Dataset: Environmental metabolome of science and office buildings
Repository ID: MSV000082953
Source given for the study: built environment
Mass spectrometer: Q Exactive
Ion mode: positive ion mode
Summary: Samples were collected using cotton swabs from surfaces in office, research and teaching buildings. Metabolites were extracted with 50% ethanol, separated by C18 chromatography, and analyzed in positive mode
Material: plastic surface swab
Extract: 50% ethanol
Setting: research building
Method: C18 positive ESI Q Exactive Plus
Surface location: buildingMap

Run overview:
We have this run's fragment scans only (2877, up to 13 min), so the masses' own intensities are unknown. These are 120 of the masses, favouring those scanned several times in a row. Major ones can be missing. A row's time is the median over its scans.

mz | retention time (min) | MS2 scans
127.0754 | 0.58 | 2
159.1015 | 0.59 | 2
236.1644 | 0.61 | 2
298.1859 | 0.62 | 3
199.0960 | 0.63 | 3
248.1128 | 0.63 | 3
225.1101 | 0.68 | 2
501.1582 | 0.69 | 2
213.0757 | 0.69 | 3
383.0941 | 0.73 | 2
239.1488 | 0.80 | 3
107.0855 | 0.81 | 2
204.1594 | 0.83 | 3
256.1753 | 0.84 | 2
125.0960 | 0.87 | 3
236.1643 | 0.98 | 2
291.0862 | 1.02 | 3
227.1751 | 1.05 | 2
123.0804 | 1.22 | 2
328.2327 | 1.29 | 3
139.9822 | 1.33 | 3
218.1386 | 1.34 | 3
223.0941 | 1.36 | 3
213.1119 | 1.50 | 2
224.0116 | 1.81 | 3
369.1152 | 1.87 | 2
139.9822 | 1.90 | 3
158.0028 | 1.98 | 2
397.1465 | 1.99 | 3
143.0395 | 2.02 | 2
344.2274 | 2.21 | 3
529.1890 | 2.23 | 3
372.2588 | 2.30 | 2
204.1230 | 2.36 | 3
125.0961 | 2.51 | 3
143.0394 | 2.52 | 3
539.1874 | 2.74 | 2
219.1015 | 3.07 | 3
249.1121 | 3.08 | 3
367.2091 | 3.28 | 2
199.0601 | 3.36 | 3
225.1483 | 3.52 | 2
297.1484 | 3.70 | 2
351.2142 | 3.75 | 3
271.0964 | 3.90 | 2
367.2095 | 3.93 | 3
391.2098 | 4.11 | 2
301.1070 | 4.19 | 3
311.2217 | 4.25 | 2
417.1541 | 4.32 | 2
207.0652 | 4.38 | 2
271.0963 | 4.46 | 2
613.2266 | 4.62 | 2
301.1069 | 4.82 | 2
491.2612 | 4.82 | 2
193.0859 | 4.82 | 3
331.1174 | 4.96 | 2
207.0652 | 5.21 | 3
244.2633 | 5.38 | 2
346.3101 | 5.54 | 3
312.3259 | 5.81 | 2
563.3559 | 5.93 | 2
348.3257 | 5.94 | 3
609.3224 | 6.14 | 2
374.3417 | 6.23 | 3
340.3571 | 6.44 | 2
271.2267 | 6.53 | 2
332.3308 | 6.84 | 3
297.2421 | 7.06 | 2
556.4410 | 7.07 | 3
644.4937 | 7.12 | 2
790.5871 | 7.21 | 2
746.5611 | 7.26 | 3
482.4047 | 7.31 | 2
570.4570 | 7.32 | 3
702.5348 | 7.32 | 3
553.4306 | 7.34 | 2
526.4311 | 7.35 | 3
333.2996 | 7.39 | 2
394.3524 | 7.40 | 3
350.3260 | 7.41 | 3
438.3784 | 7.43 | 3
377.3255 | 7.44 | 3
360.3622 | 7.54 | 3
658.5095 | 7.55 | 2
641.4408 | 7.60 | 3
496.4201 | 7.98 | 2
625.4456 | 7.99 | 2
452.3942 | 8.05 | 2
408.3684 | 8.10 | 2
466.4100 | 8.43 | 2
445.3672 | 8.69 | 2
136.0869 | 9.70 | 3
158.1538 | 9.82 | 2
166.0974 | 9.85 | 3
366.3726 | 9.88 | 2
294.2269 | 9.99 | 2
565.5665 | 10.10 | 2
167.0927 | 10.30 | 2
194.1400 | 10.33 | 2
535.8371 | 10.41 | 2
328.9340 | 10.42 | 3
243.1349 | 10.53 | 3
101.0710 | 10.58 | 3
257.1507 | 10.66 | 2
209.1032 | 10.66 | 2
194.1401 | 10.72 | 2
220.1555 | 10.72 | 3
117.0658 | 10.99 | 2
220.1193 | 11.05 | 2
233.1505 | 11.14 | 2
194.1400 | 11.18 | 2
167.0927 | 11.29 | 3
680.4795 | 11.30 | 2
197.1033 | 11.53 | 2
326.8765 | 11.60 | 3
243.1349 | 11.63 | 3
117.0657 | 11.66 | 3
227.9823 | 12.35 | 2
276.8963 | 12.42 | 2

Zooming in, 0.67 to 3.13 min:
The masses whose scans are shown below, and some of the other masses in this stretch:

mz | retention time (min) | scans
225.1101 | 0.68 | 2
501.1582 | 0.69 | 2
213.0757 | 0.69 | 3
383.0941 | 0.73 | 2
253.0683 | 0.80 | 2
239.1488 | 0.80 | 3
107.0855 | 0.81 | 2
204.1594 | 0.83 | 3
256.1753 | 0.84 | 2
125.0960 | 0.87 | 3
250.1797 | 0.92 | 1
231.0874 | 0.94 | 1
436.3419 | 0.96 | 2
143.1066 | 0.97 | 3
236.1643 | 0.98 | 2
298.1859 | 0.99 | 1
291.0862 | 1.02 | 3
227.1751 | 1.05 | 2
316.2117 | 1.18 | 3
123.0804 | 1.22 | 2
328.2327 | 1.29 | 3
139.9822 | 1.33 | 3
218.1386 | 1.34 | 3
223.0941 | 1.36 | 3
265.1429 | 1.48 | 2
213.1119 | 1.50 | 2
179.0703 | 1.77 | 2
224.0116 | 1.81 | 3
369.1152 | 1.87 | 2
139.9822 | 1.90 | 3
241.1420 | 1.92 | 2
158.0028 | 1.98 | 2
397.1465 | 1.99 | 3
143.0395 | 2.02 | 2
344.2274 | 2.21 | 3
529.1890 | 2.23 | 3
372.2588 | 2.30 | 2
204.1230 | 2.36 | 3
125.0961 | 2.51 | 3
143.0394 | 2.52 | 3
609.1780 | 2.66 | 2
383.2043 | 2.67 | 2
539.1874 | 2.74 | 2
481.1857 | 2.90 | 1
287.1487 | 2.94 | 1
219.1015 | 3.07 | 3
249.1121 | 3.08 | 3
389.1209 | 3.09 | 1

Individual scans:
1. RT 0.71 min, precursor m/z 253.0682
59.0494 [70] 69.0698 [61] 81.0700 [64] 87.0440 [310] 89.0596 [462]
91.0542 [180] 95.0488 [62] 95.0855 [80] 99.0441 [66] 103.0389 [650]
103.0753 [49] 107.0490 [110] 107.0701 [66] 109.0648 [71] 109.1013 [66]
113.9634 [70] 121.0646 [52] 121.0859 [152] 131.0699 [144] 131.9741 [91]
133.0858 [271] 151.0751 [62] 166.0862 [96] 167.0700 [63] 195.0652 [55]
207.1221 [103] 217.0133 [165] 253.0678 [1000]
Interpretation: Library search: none. Tentative formulas, best first: C10H14NaO6+ 0.20. By mass alone: 133.0858 C6H13O3+, 131.0699 C6H11O3+, 121.0646 C8H9O+, 109.0648 C7H9O+, 107.0701 C4H11O3+, 107.0490 C7H7O+, 103.0753 C5H11O2+, 103.0389 C4H7O3+, 99.0441 C5H7O2+, 95.0855 C7H11+, 95.0488 C6H7O+, 91.0542 C7H7+, 89.0596 C4H9O2+, 87.0440 C4H7O2+, 81.0700 C6H9+, 69.0698 C5H9+, 59.0494 C3H7O+. Often a marker: 133.0858 (polyethylene glycol unit), 91.0542 (benzyl or tropylium), 89.0596 (polyethylene glycol unit); isomers are possible.

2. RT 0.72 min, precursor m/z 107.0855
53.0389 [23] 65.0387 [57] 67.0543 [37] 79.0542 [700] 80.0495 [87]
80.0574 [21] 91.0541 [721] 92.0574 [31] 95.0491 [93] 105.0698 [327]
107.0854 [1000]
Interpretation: Composition C8H11+; not identified further. Possibly formed in the source.
Peaks: m/z 107.0854 C8H11+ precursor; m/z 91.0541 C7H7+; m/z 79.0542 C6H7+; m/z 67.0543 C5H7+; m/z 65.0387 C5H5+

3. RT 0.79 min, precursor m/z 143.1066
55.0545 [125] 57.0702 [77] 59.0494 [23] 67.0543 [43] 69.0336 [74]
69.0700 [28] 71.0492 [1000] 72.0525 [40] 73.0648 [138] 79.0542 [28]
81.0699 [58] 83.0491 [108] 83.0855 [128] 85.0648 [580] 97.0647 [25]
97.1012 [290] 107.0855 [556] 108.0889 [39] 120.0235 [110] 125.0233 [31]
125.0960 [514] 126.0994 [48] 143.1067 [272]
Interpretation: Composition C8H15O2+; not identified further.
Peaks: m/z 143.1067 C8H15O2+ precursor; m/z 125.0960 C8H13O+; m/z 107.0855 C8H11+; m/z 97.1012 C7H13+; m/z 85.0648 C5H9O+; m/z 83.0855 C6H11+; m/z 83.0491 C5H7O+; m/z 81.0699 C6H9+; m/z 73.0648 C4H9O+; m/z 71.0492 C4H7O+; m/z 69.0336 C4H5O+; m/z 67.0543 C5H7+; m/z 57.0702 C4H9+; m/z 55.0545 C4H7+

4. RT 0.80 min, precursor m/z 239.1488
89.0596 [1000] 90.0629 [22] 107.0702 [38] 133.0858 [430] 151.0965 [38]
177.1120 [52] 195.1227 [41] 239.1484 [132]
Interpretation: Composition C10H23O6+; not identified further. Likely class: Organooxygen compounds.
Peaks: m/z 239.1484 C10H23O6+ precursor; m/z 195.1227 C8H19O5+; m/z 177.1120 C8H17O4+; m/z 133.0858 C6H13O3+; m/z 89.0596 C4H9O2+

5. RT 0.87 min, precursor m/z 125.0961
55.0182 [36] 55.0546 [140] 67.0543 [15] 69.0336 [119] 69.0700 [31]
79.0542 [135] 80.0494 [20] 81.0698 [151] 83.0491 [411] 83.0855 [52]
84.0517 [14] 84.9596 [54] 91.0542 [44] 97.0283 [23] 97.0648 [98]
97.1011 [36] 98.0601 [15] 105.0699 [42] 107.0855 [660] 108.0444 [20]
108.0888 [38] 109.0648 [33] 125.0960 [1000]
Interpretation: Composition C8H13O+; not identified further. Likely class: Organooxygen compounds. Possibly formed in the source.
Peaks: m/z 125.0960 C8H13O+ precursor; m/z 109.0648 C7H9O+; m/z 107.0855 C8H11+; m/z 97.1011 C7H13+; m/z 97.0648 C6H9O+; m/z 91.0542 C7H7+; m/z 83.0855 C6H11+; m/z 83.0491 C5H7O+; m/z 81.0698 C6H9+; m/z 79.0542 C6H7+; m/z 69.0700 C5H9+; m/z 69.0336 C4H5O+; m/z 55.0546 C4H7+; m/z 55.0182 C3H3O+

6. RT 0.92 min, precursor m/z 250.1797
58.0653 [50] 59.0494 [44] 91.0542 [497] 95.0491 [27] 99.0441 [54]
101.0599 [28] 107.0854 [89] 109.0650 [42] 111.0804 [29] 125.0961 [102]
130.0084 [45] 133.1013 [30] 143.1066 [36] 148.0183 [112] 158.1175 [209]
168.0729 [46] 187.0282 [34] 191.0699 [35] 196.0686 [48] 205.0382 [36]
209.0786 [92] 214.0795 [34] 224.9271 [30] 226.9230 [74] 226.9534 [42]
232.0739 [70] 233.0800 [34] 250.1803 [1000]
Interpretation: Composition C15H24NO2+; not identified further.
Peaks: m/z 250.1803 C15H24NO2+ precursor; m/z 158.1175 C8H16NO2+; m/z 143.1066 C8H15O2+; m/z 133.1013 C10H13+; m/z 125.0961 C8H13O+; m/z 111.0804 C7H11O+; m/z 109.0650 C7H9O+; m/z 107.0854 C8H11+; m/z 101.0599 C5H9O2+; m/z 99.0441 C5H7O2+; m/z 95.0491 C6H7O+; m/z 91.0542 C7H7+; m/z 59.0494 C3H7O+; m/z 58.0653 C3H8N+

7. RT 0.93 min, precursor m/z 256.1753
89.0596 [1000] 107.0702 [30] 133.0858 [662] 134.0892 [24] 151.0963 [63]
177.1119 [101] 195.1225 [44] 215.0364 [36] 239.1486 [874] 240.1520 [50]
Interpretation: pentaethylene glycol, OCCOCCOCCOCCOCCO; C10H22O6, [M+NH4]+. No standard was run. Likely class: Organooxygen compounds.
Peaks: m/z 239.1486 C10H23O6+; m/z 195.1225 C8H19O5+ (piece *OCCOCCOCCOCCO); m/z 177.1119 C8H17O4+ (piece *CCOCCOCCOCCO); m/z 151.0963 C6H15O4+ (piece *OCCOCCOCCO); m/z 133.0858 C6H13O3+ (piece *CCOCCOCCO); m/z 89.0596 C4H9O2+ (piece *CCOCCO)
Possible structures for C10H22O6 [M+NH4]+ (probability): pentaethylene glycol, OCCOCCOCCOCCOCCO: 91%; not listed: 9%

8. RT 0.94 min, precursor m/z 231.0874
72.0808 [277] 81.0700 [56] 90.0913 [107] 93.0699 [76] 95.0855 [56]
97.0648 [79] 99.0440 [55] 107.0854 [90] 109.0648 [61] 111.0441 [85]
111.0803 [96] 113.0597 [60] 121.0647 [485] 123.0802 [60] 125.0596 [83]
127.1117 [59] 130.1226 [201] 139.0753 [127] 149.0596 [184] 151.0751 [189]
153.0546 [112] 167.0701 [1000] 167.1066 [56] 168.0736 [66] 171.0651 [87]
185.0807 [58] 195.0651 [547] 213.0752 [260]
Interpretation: Likely formula C10H14O6 ([M+H]+, ion C10H15O6+).
Peaks: m/z 213.0752 C10H13O5+; m/z 195.0651 C10H11O4+; m/z 185.0807 C9H13O4+; m/z 171.0651 C8H11O4+; m/z 167.0701 C9H11O3+; m/z 153.0546 C8H9O3+; m/z 151.0751 C9H11O2+; m/z 149.0596 C9H9O2+; m/z 139.0753 C8H11O2+; m/z 125.0596 C7H9O2+; m/z 123.0802 C8H11O+; m/z 121.0647 C8H9O+; m/z 113.0597 C6H9O2+; m/z 111.0803 C7H11O+; m/z 111.0441 C6H7O2+; m/z 109.0648 C7H9O+; m/z 107.0854 C8H11+; m/z 99.0440 C5H7O2+; m/z 97.0648 C6H9O+; m/z 95.0855 C7H11+; m/z 93.0699 C7H9+; m/z 81.0700 C6H9+

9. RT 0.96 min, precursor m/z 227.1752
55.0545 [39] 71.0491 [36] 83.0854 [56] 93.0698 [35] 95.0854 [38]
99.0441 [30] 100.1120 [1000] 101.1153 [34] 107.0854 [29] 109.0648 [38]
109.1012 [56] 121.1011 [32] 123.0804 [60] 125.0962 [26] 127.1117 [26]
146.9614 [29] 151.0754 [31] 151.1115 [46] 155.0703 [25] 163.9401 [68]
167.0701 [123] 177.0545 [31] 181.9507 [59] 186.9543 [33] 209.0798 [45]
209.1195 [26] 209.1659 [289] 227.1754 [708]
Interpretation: Composition C12H23N2O2+; not identified further.
Peaks: m/z 227.1754 C12H23N2O2+ precursor; m/z 151.1115 C10H15O+; m/z 123.0804 C8H11O+; m/z 109.1012 C8H13+; m/z 100.1120 C6H14N+; m/z 83.0854 C6H11+

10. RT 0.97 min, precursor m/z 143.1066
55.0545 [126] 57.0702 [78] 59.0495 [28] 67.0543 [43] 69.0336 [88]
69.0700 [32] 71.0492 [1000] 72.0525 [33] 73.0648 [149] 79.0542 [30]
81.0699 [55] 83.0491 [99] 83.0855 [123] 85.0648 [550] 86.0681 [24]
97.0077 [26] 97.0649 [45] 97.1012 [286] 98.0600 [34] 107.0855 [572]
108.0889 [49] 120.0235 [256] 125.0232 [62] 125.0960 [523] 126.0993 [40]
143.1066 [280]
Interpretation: Likely formula C8H14O2 ([M+H]+, ion C8H15O2+).
Peaks: m/z 143.1066 C8H15O2+ precursor; m/z 125.0960 C8H13O+; m/z 107.0855 C8H11+; m/z 97.1012 C7H13+; m/z 97.0649 C6H9O+; m/z 85.0648 C5H9O+; m/z 83.0855 C6H11+; m/z 83.0491 C5H7O+; m/z 81.0699 C6H9+; m/z 73.0648 C4H9O+; m/z 71.0492 C4H7O+; m/z 69.0336 C4H5O+; m/z 67.0543 C5H7+; m/z 57.0702 C4H9+; m/z 55.0545 C4H7+

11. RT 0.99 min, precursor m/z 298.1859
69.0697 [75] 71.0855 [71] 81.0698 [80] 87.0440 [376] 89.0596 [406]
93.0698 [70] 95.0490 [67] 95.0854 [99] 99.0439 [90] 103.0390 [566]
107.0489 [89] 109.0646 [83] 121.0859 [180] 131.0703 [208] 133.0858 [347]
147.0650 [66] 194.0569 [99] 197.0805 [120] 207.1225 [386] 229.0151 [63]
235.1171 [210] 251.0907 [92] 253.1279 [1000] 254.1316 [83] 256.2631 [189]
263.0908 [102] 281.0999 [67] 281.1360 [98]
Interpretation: Likely formula C12H24O7 ([M+NH4]+, ion C12H28NO7+).
Peaks: m/z 253.1279 C10H21O7+; m/z 235.1171 C10H19O6+; m/z 207.1225 C9H19O5+; m/z 147.0650 C6H11O4+; m/z 133.0858 C6H13O3+; m/z 131.0703 C6H11O3+; m/z 121.0859 C5H13O3+; m/z 109.0646 C7H9O+; m/z 107.0489 C7H7O+; m/z 103.0390 C4H7O3+; m/z 99.0439 C5H7O2+; m/z 95.0854 C7H11+; m/z 95.0490 C6H7O+; m/z 93.0698 C7H9+; m/z 89.0596 C4H9O2+; m/z 87.0440 C4H7O2+; m/z 81.0698 C6H9+; m/z 71.0855 C5H11+; m/z 69.0697 C5H9+

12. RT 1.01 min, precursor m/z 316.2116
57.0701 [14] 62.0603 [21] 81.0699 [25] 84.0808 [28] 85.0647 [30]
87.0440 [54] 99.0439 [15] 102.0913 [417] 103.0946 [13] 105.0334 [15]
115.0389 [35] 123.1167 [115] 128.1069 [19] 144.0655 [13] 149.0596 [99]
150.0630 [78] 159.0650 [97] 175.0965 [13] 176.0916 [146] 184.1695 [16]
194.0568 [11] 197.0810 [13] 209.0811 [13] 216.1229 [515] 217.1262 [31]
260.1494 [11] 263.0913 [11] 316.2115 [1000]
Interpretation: Likely formula C16H29NO5 ([M+H]+, ion C16H30NO5+).
Peaks: m/z 316.2115 C16H30NO5+ precursor; m/z 216.1229 C10H18NO4+; m/z 176.0916 C7H14NO4+; m/z 159.0650 C7H11O4+; m/z 149.0596 C9H9O2+; m/z 123.1167 C9H15+; m/z 115.0389 C5H7O3+; m/z 102.0913 C5H12NO+; m/z 87.0440 C4H7O2+; m/z 85.0647 C5H9O+; m/z 84.0808 C5H10N+; m/z 81.0699 C6H9+; m/z 62.0603 C2H8NO+
Possible structures for C16H29NO5 [M+H]+ (probability): COC(=O)CCC(=O)OCCN1C(C)(C)CC(O)CC1(C)C: 49%; C=C(CC(=O)OC)OOCCN1C(C)(C)CC(O)CC1(C)C: 6%; COC(=O)CCC(=O)OCCN1C(C)(C)CCC(O)C1(C)C: 3%; not listed: 42%

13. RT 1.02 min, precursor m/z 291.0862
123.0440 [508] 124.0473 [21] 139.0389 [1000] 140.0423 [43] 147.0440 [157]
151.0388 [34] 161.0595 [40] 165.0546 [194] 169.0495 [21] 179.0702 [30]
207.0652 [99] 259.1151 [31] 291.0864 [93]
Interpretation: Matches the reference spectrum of epicatechin. Formula C15H14O6, ion [M+H]+, structure c12cc(O)cc(O)c1CC(O)C(c1ccc(O)c(O)c1)O2. Ambiguous: 3`,4,4`,5,7-Pentahydroxyflavan (Oc1cc(O)c2c(c1)OC(c1ccc(O)c(O)c1)CC2O) fits too.
Peaks: m/z 291.0864 C15H15O6+ precursor; m/z 207.0652 C11H11O4+; m/z 179.0702 C10H11O3+; m/z 169.0495 C8H9O4+; m/z 165.0546 C9H9O3+; m/z 161.0595 C10H9O2+; m/z 151.0388 C8H7O3+; m/z 147.0440 C9H7O2+; m/z 139.0389 C7H7O3+; m/z 123.0440 C7H7O2+

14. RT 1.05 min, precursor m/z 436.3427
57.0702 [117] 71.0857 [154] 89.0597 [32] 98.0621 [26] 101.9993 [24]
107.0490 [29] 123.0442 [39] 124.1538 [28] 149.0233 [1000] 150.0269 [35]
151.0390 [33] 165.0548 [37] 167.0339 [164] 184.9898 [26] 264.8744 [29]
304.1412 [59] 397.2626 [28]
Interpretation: Likely formula C26H42O4 ([M+NH4]+, ion C26H46NO4+).
Peaks: m/z 167.0339 C8H7O4+; m/z 149.0233 C8H5O3+; m/z 71.0857 C5H11+; m/z 57.0702 C4H9+
Possible structures for C26H42O4 [M+NH4]+ (probability): Dinonyl phthalate, CCCCCCCCCOC(=O)c1ccccc1C(=O)OCCCCCCCCC: 11%; Octyl decyl phthalate, CCCCCCCCCCOC(=O)c1ccccc1C(=O)OCCCCCCCC: 5%; 1-O-heptyl 2-O-undecyl benzene-1,2-dicarboxylate, CCCCCCCCCCCOC(=O)c1ccccc1C(=O)OCCCCCCC: 4%; bis(2-ethylheptyl) benzene-1,2-dicarboxylate, CCCCCC(CC)COC(=O)c1ccccc1C(=O)OCC(CC)CCCCC: 3%; not listed: 77%

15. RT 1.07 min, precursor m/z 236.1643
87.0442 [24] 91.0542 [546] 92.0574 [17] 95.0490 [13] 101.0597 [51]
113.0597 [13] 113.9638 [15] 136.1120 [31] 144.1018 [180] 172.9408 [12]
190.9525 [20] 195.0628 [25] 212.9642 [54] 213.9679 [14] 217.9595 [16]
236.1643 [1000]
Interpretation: Composition C14H22NO2+; not identified further.
Peaks: m/z 236.1643 C14H22NO2+ precursor; m/z 144.1018 C7H14NO2+; m/z 136.1120 C9H14N+; m/z 101.0597 C5H9O2+; m/z 91.0542 C7H7+; m/z 87.0442 C4H7O2+

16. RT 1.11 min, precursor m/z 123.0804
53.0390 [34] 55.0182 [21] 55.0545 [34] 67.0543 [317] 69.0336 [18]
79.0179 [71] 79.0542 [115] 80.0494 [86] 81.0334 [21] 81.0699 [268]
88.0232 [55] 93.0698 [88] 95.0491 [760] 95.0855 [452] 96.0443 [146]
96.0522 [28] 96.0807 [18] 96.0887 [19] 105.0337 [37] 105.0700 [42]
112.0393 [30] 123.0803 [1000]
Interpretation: Composition C8H11O+; not identified further.
Peaks: m/z 123.0803 C8H11O+ precursor; m/z 105.0700 C8H9+; m/z 95.0855 C7H11+; m/z 95.0491 C6H7O+; m/z 93.0698 C7H9+; m/z 81.0699 C6H9+; m/z 79.0542 C6H7+; m/z 79.0179 C5H3O+; m/z 67.0543 C5H7+; m/z 55.0545 C4H7+; m/z 53.0390 C4H5+

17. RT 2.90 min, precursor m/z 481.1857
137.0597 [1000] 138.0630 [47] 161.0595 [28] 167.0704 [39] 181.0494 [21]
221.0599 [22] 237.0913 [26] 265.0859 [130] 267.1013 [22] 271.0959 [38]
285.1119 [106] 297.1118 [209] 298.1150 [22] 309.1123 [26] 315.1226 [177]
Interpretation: Best ion formula, uncertain: C27H29O8+.
Peaks: m/z 315.1226 C18H19O5+; m/z 297.1118 C18H17O4+; m/z 285.1119 C17H17O4+; m/z 265.0859 C17H13O3+; m/z 137.0597 C8H9O2+

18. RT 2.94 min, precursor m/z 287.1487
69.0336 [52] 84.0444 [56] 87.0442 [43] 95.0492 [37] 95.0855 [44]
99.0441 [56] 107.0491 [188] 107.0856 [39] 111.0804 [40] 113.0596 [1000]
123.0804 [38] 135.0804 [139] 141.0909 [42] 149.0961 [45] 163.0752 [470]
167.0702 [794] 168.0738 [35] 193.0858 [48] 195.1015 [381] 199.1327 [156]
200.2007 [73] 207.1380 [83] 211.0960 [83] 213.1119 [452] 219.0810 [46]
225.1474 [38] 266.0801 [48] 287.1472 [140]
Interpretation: Best ion formula, uncertain: C14H23O6+.
Peaks: m/z 287.1472 C14H23O6+ precursor; m/z 213.1119 C11H17O4+; m/z 211.0960 C11H15O4+; m/z 207.1380 C13H19O2+; m/z 199.1327 C11H19O3+; m/z 195.1015 C11H15O3+; m/z 193.0858 C11H13O3+; m/z 167.0702 C9H11O3+; m/z 149.0961 C10H13O+; m/z 141.0909 C8H13O2+; m/z 135.0804 C9H11O+; m/z 113.0596 C6H9O2+; m/z 111.0804 C7H11O+; m/z 107.0491 C7H7O+; m/z 99.0441 C5H7O2+; m/z 95.0855 C7H11+; m/z 87.0442 C4H7O2+; m/z 69.0336 C4H5O+
Possible structures for C14H22O6 [M+H]+ (probability): C=C(C)C(=O)OCCOCCOCCOC(=O)C(=C)C: 11%; not listed: 89%

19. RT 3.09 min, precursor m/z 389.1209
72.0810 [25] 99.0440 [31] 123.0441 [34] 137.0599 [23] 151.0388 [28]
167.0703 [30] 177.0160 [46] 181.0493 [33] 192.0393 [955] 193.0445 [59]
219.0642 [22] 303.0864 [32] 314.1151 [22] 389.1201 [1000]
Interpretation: Likely formula C18H22O8 ([M+Na]+, ion C18H22NaO8+).
Peaks: m/z 389.1201 C18H22NaO8+ precursor; m/z 192.0393 C8H9NaO4+•; m/z 177.0160 C7H6NaO4+
Possible structures for C18H22O8 [M+Na]+ (probability): COc1cc(C(O)C(CO)Oc2c(OC)cc(O)cc2OC)ccc1O: 14%; COc1cc(C(O)COc2c(OC)cc(O)cc2OC)cc(OC)c1O (in silico): 3%; not listed: 83%

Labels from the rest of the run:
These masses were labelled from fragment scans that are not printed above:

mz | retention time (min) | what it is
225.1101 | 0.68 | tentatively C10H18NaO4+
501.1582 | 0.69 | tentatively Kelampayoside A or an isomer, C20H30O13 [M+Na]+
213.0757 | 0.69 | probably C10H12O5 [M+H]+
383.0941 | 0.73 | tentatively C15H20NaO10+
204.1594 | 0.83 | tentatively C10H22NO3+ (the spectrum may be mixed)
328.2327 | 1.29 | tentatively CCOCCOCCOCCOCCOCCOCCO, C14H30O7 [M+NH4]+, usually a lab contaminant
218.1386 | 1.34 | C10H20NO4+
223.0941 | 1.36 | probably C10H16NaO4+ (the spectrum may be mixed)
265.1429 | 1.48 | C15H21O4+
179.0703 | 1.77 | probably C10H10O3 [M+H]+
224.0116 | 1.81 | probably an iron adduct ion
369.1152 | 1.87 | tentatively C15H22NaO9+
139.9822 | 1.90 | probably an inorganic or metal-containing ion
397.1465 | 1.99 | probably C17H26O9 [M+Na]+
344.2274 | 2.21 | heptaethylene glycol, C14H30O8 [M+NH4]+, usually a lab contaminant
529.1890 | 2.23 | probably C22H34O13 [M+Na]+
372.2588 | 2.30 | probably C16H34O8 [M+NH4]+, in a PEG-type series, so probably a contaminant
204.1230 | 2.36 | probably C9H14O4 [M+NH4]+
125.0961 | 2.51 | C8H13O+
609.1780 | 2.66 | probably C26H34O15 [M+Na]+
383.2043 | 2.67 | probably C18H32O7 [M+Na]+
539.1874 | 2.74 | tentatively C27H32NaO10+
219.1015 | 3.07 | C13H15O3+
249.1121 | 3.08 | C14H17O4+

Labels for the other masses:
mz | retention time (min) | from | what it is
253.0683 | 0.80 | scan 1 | unassigned
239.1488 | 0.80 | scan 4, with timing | probably [M+H]+ of the molecule that gives 256.1753 (pentaethylene glycol), usually a lab contaminant
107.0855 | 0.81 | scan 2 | C8H11+
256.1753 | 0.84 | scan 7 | pentaethylene glycol, C10H22O6 [M+NH4]+, usually a lab contaminant
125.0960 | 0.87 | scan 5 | C8H13O+
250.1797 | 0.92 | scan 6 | C15H24NO2+
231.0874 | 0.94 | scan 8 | probably C10H14O6 [M+H]+
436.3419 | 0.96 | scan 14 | probably C26H42O4 [M+NH4]+
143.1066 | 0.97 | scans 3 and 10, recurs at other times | probably C8H14O2 [M+H]+ (perhaps background, or a peak's tail)
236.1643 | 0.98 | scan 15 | C14H22NO2+
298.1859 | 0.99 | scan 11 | probably C12H24O7 [M+NH4]+
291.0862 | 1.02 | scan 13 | putatively epicatechin or an isomer, C15H14O6 [M+H]+
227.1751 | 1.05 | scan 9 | C12H23N2O2+
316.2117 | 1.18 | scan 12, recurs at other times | probably C16H29NO5 [M+H]+ (perhaps background, or a peak's tail)
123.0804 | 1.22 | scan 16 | C8H11O+
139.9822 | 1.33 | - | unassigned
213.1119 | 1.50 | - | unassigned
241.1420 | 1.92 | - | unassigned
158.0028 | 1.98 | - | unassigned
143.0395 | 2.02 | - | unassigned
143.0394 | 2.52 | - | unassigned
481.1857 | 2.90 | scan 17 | tentatively C27H29O8+
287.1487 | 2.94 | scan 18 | tentatively C14H23O6+
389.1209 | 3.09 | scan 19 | probably C18H22O8 [M+Na]+

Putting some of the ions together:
- At 0.84 min, 2 masses probably come from one molecule, pentaethylene glycol (C10H22O6), usually a lab contaminant: 256.1753 [M+NH4]+ and 239.1488 [M+H]+.